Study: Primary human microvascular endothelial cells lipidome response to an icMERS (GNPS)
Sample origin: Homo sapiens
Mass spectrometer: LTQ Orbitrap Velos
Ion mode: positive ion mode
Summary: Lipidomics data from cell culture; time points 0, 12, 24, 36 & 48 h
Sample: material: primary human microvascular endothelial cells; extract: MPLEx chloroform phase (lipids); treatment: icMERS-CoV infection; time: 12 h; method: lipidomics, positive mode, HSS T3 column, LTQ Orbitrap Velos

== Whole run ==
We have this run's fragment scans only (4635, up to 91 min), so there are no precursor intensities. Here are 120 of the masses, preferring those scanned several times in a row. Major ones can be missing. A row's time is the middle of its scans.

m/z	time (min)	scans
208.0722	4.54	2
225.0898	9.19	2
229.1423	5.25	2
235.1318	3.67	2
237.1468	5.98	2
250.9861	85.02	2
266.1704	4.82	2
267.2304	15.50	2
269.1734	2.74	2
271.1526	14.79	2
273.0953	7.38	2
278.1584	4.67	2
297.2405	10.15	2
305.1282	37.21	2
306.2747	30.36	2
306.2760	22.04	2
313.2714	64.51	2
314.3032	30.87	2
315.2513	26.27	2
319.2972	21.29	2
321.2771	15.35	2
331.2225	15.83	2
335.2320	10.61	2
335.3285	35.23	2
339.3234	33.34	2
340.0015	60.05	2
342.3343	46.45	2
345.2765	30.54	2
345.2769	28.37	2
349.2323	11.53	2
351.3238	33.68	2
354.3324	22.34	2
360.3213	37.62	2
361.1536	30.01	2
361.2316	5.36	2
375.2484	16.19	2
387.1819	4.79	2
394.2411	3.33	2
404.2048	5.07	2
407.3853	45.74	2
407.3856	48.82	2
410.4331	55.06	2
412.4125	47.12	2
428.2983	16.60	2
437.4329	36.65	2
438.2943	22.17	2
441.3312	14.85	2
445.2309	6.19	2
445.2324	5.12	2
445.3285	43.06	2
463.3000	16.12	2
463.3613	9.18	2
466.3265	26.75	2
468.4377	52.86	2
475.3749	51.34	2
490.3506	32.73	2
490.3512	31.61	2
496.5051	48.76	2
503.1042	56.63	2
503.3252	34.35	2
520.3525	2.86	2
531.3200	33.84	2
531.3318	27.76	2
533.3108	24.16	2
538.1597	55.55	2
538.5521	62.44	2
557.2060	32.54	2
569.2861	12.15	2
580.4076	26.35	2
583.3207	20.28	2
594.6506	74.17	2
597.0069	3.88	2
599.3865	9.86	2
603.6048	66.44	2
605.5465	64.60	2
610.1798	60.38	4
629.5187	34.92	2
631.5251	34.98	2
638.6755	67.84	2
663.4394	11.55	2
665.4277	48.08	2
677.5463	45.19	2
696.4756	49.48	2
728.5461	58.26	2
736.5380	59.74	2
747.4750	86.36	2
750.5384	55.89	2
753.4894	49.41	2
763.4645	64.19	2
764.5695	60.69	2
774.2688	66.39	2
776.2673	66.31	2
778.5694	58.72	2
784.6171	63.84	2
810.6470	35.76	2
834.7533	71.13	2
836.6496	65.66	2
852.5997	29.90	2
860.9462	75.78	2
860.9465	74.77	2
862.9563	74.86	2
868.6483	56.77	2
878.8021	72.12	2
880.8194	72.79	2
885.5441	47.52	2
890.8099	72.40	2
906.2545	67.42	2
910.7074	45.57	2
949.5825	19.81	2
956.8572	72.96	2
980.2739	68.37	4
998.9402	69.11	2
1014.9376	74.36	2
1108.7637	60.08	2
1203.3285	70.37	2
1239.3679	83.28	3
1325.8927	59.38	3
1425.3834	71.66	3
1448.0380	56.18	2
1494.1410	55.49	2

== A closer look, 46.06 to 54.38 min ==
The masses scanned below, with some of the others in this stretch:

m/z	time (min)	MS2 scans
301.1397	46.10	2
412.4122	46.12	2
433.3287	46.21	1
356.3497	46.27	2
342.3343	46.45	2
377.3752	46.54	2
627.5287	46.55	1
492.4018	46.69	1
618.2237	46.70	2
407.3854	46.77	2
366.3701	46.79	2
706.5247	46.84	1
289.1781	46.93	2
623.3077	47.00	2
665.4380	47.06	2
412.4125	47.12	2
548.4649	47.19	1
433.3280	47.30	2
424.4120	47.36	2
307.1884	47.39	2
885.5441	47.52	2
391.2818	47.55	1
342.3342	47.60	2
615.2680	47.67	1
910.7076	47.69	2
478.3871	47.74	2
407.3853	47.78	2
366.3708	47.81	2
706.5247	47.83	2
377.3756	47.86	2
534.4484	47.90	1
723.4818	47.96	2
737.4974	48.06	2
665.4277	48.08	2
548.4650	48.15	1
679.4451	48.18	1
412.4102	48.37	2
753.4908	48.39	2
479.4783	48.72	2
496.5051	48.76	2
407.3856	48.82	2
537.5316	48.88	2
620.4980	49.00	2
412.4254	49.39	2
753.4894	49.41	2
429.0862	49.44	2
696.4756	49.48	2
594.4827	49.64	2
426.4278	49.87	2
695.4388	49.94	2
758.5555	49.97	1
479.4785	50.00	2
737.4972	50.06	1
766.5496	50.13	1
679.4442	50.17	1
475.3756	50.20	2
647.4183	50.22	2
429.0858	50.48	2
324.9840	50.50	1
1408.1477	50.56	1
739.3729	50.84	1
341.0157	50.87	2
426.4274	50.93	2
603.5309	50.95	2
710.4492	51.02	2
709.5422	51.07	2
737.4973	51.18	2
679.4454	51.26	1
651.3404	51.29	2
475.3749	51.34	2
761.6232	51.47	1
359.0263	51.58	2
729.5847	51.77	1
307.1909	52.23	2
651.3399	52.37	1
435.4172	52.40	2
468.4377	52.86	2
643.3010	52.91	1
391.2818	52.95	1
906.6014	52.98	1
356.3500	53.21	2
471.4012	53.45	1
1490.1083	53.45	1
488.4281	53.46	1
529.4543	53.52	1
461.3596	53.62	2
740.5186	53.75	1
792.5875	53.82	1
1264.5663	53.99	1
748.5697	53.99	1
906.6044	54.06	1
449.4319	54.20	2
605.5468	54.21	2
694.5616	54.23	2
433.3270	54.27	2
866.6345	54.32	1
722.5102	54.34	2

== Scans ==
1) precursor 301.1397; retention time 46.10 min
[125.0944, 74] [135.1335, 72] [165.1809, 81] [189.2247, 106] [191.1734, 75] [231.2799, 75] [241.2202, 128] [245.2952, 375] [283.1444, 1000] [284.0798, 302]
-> Ion formula probably C16H22NaO4+. This scan alone may not settle the call.

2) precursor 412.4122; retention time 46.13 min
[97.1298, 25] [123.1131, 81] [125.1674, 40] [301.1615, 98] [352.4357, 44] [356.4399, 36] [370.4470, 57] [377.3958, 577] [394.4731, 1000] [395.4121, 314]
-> Ion formula probably C26H54NO2+. This scan alone may not settle the call. Much of the strong signal is not assigned to this ion.

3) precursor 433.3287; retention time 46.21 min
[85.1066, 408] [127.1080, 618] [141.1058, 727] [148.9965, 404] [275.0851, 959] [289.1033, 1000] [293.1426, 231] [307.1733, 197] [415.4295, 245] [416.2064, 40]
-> Composition C27H45O4+; not identified further. This scan alone may not settle the call. Much of the strong signal is not assigned to this ion.

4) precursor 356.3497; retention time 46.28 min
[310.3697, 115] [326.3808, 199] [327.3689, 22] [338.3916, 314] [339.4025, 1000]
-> Ion formula probably C22H46NO2+. Much of the strong signal is not assigned to this ion.

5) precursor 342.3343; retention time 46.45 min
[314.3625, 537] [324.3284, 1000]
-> Ion formula probably C21H44NO2+.

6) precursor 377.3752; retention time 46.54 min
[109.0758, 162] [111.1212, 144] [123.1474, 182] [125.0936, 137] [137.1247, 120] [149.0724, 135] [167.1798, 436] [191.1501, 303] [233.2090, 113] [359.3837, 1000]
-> Ion formula probably C26H49O+. This scan alone may not settle the call. Much of the strong signal is not assigned to this ion.

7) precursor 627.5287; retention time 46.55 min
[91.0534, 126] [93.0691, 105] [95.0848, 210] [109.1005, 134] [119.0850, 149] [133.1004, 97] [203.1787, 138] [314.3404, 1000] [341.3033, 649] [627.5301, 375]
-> Composition C41H71O4+; not identified further. Estimated probability 0.96. Likely class: Glycerolipids.

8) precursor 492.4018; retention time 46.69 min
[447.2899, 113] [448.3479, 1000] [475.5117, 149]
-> Ion formula probably C30H54NO4+. This scan alone may not settle the call. Much of the strong signal is not assigned to this ion.

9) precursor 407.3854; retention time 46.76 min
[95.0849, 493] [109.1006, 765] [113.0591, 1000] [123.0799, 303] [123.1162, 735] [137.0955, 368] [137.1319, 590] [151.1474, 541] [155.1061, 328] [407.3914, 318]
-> Composition C27H51O2+; not identified further. Estimated probability 0.94.

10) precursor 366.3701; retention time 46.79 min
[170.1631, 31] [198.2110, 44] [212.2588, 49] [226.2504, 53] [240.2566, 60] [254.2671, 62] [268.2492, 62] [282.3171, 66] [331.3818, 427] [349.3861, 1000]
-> Composition C24H48NO+; not identified further. This scan alone may not settle the call. Much of the strong signal is not assigned to this ion.

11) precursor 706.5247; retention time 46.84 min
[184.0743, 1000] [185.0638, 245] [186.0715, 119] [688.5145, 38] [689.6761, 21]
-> Formula candidates: C38H78NO6P2+, score 0.68. If right, neutral C38H77NO6P2, [M+H]+. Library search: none.

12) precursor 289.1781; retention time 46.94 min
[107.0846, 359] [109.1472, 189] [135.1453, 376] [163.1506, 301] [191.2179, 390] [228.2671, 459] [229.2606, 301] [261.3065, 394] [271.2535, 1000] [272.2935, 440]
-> Composition C18H25O3+; not identified further. This scan alone may not settle the call. Much of the strong signal is not assigned to this ion.

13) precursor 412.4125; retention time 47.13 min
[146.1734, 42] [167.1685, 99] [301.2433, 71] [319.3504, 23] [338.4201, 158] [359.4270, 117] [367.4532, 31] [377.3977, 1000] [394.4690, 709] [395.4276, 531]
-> Ion formula probably C26H54NO2+. Much of the strong signal is not assigned to this ion.

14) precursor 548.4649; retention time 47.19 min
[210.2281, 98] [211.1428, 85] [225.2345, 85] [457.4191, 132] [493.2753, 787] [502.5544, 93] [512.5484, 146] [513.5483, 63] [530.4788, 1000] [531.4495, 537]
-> Ion formula probably C34H62NO4+. This scan alone may not settle the call. Much of the strong signal is not assigned to this ion.

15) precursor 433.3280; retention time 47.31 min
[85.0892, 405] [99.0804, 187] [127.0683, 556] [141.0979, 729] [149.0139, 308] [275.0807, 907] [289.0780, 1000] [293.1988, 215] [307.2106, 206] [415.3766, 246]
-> Ion formula probably C27H45O4+. This scan alone may not settle the call. Much of the strong signal is not assigned to this ion.

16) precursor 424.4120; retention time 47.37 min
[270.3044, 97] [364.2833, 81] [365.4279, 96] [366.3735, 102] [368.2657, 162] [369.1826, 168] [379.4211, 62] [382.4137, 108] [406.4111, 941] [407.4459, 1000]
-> Ion formula probably C27H54NO2+. This scan alone may not settle the call. Much of the strong signal is not assigned to this ion.

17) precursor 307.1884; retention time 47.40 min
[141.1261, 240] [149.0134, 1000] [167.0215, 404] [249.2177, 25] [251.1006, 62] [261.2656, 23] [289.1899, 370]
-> Composition C18H27O4+; not identified further. This scan alone may not settle the call. Much of the strong signal is not assigned to this ion.

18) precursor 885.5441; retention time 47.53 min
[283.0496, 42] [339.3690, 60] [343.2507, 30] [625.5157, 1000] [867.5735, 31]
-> C47H82O13P+; most likely C47H81O13P as [M+H]+. No structure assigned. Estimated probability 0.89. Likely class: Glycerophospholipids. This scan alone may not settle the call.

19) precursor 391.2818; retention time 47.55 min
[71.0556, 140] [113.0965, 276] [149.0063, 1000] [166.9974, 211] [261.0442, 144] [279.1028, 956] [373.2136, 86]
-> Ion formula probably C24H39O4+. This scan alone may not settle the call. Much of the strong signal is not assigned to this ion.

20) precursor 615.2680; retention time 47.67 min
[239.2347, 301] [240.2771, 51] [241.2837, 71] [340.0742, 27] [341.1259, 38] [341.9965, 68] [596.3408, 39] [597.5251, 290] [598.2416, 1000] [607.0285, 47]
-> Losses from the precursor: NH3 to 598.2416. Formula candidates: C23H43N4O15+, score 0.41. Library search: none.

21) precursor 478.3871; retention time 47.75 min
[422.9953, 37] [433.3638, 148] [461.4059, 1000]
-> Ion formula probably C29H52NO4+. Much of the strong signal is not assigned to this ion.

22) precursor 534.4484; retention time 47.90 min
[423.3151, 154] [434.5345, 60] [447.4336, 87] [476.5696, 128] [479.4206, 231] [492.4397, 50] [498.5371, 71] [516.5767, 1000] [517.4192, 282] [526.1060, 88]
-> Ion formula probably C33H60NO4+.

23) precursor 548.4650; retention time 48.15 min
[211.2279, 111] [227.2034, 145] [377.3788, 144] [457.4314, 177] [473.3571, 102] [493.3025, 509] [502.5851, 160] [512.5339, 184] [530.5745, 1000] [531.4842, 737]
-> Ion formula probably C34H62NO4+. This scan alone may not settle the call. Much of the strong signal is not assigned to this ion.

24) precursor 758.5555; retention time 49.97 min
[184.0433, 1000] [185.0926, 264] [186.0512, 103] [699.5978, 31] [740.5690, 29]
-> Formula candidates: C42H82NO6P2+, score 0.30. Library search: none.

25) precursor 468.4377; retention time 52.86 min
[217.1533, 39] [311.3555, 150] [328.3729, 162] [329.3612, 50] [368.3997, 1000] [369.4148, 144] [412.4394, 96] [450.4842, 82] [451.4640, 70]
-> Composition C29H58NO3+; not identified further. This scan alone may not settle the call. Estimated probability 0.98.

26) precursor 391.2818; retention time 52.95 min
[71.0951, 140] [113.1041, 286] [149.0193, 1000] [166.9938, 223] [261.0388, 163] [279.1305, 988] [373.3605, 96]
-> Ion formula probably C24H39O4+. Much of the strong signal is not assigned to this ion.

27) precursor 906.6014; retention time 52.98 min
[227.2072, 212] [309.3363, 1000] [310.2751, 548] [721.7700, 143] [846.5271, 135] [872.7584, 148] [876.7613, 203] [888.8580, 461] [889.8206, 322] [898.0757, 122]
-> Ion formula probably C47H89NO13P+. This scan alone may not settle the call.

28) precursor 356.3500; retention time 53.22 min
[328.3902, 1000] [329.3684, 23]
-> Composition C22H46NO2+; not identified further. Much of the strong signal is not assigned to this ion.

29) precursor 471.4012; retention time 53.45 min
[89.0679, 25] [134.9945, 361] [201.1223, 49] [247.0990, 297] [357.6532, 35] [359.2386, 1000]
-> Composition C28H55O5+; not identified further. This scan alone may not settle the call. Much of the strong signal is not assigned to this ion.

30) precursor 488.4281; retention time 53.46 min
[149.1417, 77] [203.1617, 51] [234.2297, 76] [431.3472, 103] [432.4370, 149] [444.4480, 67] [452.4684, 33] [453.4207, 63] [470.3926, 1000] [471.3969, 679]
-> Ion formula probably C28H58NO5+. Estimated probability 0.74.

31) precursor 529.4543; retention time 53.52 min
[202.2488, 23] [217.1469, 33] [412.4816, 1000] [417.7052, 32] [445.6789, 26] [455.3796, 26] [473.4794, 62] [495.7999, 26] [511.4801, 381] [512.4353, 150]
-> Ion formula probably C30H61N2O5+. This ion alone may not settle the call. Much of the strong signal is not assigned to this ion.

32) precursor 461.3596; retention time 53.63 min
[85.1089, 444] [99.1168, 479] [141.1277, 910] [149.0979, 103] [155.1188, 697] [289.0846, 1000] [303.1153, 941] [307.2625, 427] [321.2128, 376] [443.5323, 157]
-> Assigned product ions: 307.2625 C20H35O2+, 99.1168 C7H15+. Ion formula probably C29H49O4+. Much of the strong signal is not assigned to this ion.

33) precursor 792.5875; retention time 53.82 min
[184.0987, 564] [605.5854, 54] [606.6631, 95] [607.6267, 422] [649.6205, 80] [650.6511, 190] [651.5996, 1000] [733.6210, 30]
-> Ion formula probably C46H83NO7P+. This scan alone may not settle the call.

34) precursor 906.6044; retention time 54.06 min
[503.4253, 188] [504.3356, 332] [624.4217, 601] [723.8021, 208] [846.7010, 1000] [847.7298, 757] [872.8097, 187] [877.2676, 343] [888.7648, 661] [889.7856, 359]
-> Ion formula probably C47H89NO13P+. This scan alone may not settle the call. Much of the strong signal is not assigned to this ion.

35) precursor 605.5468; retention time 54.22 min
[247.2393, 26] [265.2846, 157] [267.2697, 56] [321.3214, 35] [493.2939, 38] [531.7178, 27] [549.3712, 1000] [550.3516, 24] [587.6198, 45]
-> Composition C39H73O4+; not identified further. This scan alone may not settle the call. Much of the strong signal is not assigned to this ion.

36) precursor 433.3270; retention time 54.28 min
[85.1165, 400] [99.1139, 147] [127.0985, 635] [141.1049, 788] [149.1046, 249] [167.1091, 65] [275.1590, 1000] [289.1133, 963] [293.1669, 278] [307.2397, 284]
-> Composition C27H45O4+; not identified further. This scan alone may not settle the call. Much of the strong signal is not assigned to this ion.

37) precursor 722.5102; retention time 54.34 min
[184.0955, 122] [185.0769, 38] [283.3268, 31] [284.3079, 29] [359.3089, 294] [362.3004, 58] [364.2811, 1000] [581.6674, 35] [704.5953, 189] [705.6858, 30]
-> Composition C41H73NO7P+; not identified further. This scan alone may not settle the call.

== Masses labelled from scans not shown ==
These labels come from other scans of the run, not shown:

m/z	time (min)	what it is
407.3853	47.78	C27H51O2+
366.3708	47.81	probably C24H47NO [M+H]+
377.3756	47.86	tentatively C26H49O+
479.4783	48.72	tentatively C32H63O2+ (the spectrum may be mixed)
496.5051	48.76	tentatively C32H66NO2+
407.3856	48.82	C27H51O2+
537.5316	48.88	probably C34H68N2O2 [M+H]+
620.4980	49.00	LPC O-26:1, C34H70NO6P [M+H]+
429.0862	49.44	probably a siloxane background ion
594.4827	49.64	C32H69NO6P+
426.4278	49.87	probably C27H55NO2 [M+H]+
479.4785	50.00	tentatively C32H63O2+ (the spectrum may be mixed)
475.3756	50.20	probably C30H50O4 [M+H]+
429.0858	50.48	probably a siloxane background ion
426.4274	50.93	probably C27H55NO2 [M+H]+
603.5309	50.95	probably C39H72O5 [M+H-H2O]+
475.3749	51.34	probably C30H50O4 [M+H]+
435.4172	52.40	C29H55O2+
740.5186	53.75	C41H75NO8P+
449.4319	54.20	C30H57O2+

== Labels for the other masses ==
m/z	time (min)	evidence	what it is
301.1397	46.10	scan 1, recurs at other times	tentatively C16H22NaO4+ (perhaps background, or a peak's tail)
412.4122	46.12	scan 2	tentatively C26H54NO2+ (the spectrum may be mixed)
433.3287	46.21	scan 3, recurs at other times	probably C27H45O4+ (the spectrum may be mixed) (perhaps background, or a peak's tail)
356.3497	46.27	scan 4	tentatively C22H46NO2+ (the spectrum may be mixed)
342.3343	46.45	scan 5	tentatively C21H44NO2+
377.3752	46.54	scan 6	tentatively C26H49O+ (the spectrum may be mixed)
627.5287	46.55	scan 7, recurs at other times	C41H71O4+ (perhaps background, or a peak's tail)
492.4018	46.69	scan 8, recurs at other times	tentatively C30H54NO4+ (the spectrum may be mixed) (perhaps background, or a peak's tail)
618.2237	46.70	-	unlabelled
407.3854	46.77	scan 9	C27H51O2+
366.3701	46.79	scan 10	probably C24H48NO+ (the spectrum may be mixed)
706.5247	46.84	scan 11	unlabelled
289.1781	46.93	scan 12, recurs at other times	probably C18H25O3+ (the spectrum may be mixed) (perhaps background, or a peak's tail)
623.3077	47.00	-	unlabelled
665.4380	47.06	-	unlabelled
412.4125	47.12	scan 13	tentatively C26H54NO2+ (the spectrum may be mixed)
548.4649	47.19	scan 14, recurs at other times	tentatively C34H62NO4+ (the spectrum may be mixed) (perhaps background, or a peak's tail)
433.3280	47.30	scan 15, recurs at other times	tentatively C27H45O4+ (the spectrum may be mixed) (perhaps background, or a peak's tail)
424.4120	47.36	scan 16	tentatively C27H54NO2+ (the spectrum may be mixed)
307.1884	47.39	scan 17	probably C18H27O4+ (the spectrum may be mixed)
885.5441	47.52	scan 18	probably C47H81O13P [M+H]+
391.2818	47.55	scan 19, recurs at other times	tentatively C24H39O4+ (the spectrum may be mixed) (perhaps background, or a peak's tail)
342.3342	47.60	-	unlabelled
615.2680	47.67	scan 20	unlabelled
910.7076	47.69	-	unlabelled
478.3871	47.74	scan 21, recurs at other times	tentatively C29H52NO4+ (the spectrum may be mixed) (perhaps background, or a peak's tail)
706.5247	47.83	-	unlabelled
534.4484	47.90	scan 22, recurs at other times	tentatively C33H60NO4+ (perhaps background, or a peak's tail)
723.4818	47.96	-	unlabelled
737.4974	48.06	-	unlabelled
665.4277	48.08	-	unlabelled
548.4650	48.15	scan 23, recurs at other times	tentatively C34H62NO4+ (the spectrum may be mixed) (perhaps background, or a peak's tail)
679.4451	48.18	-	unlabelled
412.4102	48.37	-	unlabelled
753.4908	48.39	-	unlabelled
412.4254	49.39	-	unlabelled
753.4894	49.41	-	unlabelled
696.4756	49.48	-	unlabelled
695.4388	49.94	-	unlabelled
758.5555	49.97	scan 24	unlabelled
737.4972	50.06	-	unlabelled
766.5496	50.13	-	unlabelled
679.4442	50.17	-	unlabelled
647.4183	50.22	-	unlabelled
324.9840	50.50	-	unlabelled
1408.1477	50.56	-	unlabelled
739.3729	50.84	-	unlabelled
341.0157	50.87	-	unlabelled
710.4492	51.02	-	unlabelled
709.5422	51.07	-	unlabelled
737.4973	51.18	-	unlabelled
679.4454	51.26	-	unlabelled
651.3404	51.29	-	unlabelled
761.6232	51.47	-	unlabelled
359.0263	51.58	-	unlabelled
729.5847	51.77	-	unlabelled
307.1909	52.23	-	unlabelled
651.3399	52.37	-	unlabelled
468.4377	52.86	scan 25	probably C29H58NO3+
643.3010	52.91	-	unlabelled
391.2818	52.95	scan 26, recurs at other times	tentatively C24H39O4+ (the spectrum may be mixed) (perhaps background, or a peak's tail)
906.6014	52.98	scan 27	tentatively C47H89NO13P+
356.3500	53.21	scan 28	probably C22H46NO2+ (the spectrum may be mixed)
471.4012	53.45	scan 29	probably C28H55O5+ (the spectrum may be mixed)
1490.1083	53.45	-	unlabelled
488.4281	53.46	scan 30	tentatively C28H58NO5+
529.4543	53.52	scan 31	tentatively C30H61N2O5+ (the spectrum may be mixed)
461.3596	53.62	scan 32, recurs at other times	tentatively C29H49O4+ (the spectrum may be mixed) (perhaps background, or a peak's tail)
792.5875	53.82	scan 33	tentatively C46H83NO7P+
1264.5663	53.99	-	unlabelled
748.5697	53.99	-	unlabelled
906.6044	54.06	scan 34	tentatively C47H89NO13P+ (the spectrum may be mixed)
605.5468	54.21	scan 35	probably C39H73O4+ (the spectrum may be mixed)
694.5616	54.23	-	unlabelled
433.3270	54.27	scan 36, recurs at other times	probably C27H45O4+ (the spectrum may be mixed) (perhaps background, or a peak's tail)
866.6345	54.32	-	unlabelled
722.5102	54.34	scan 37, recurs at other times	probably C41H73NO7P+ (perhaps background, or a peak's tail)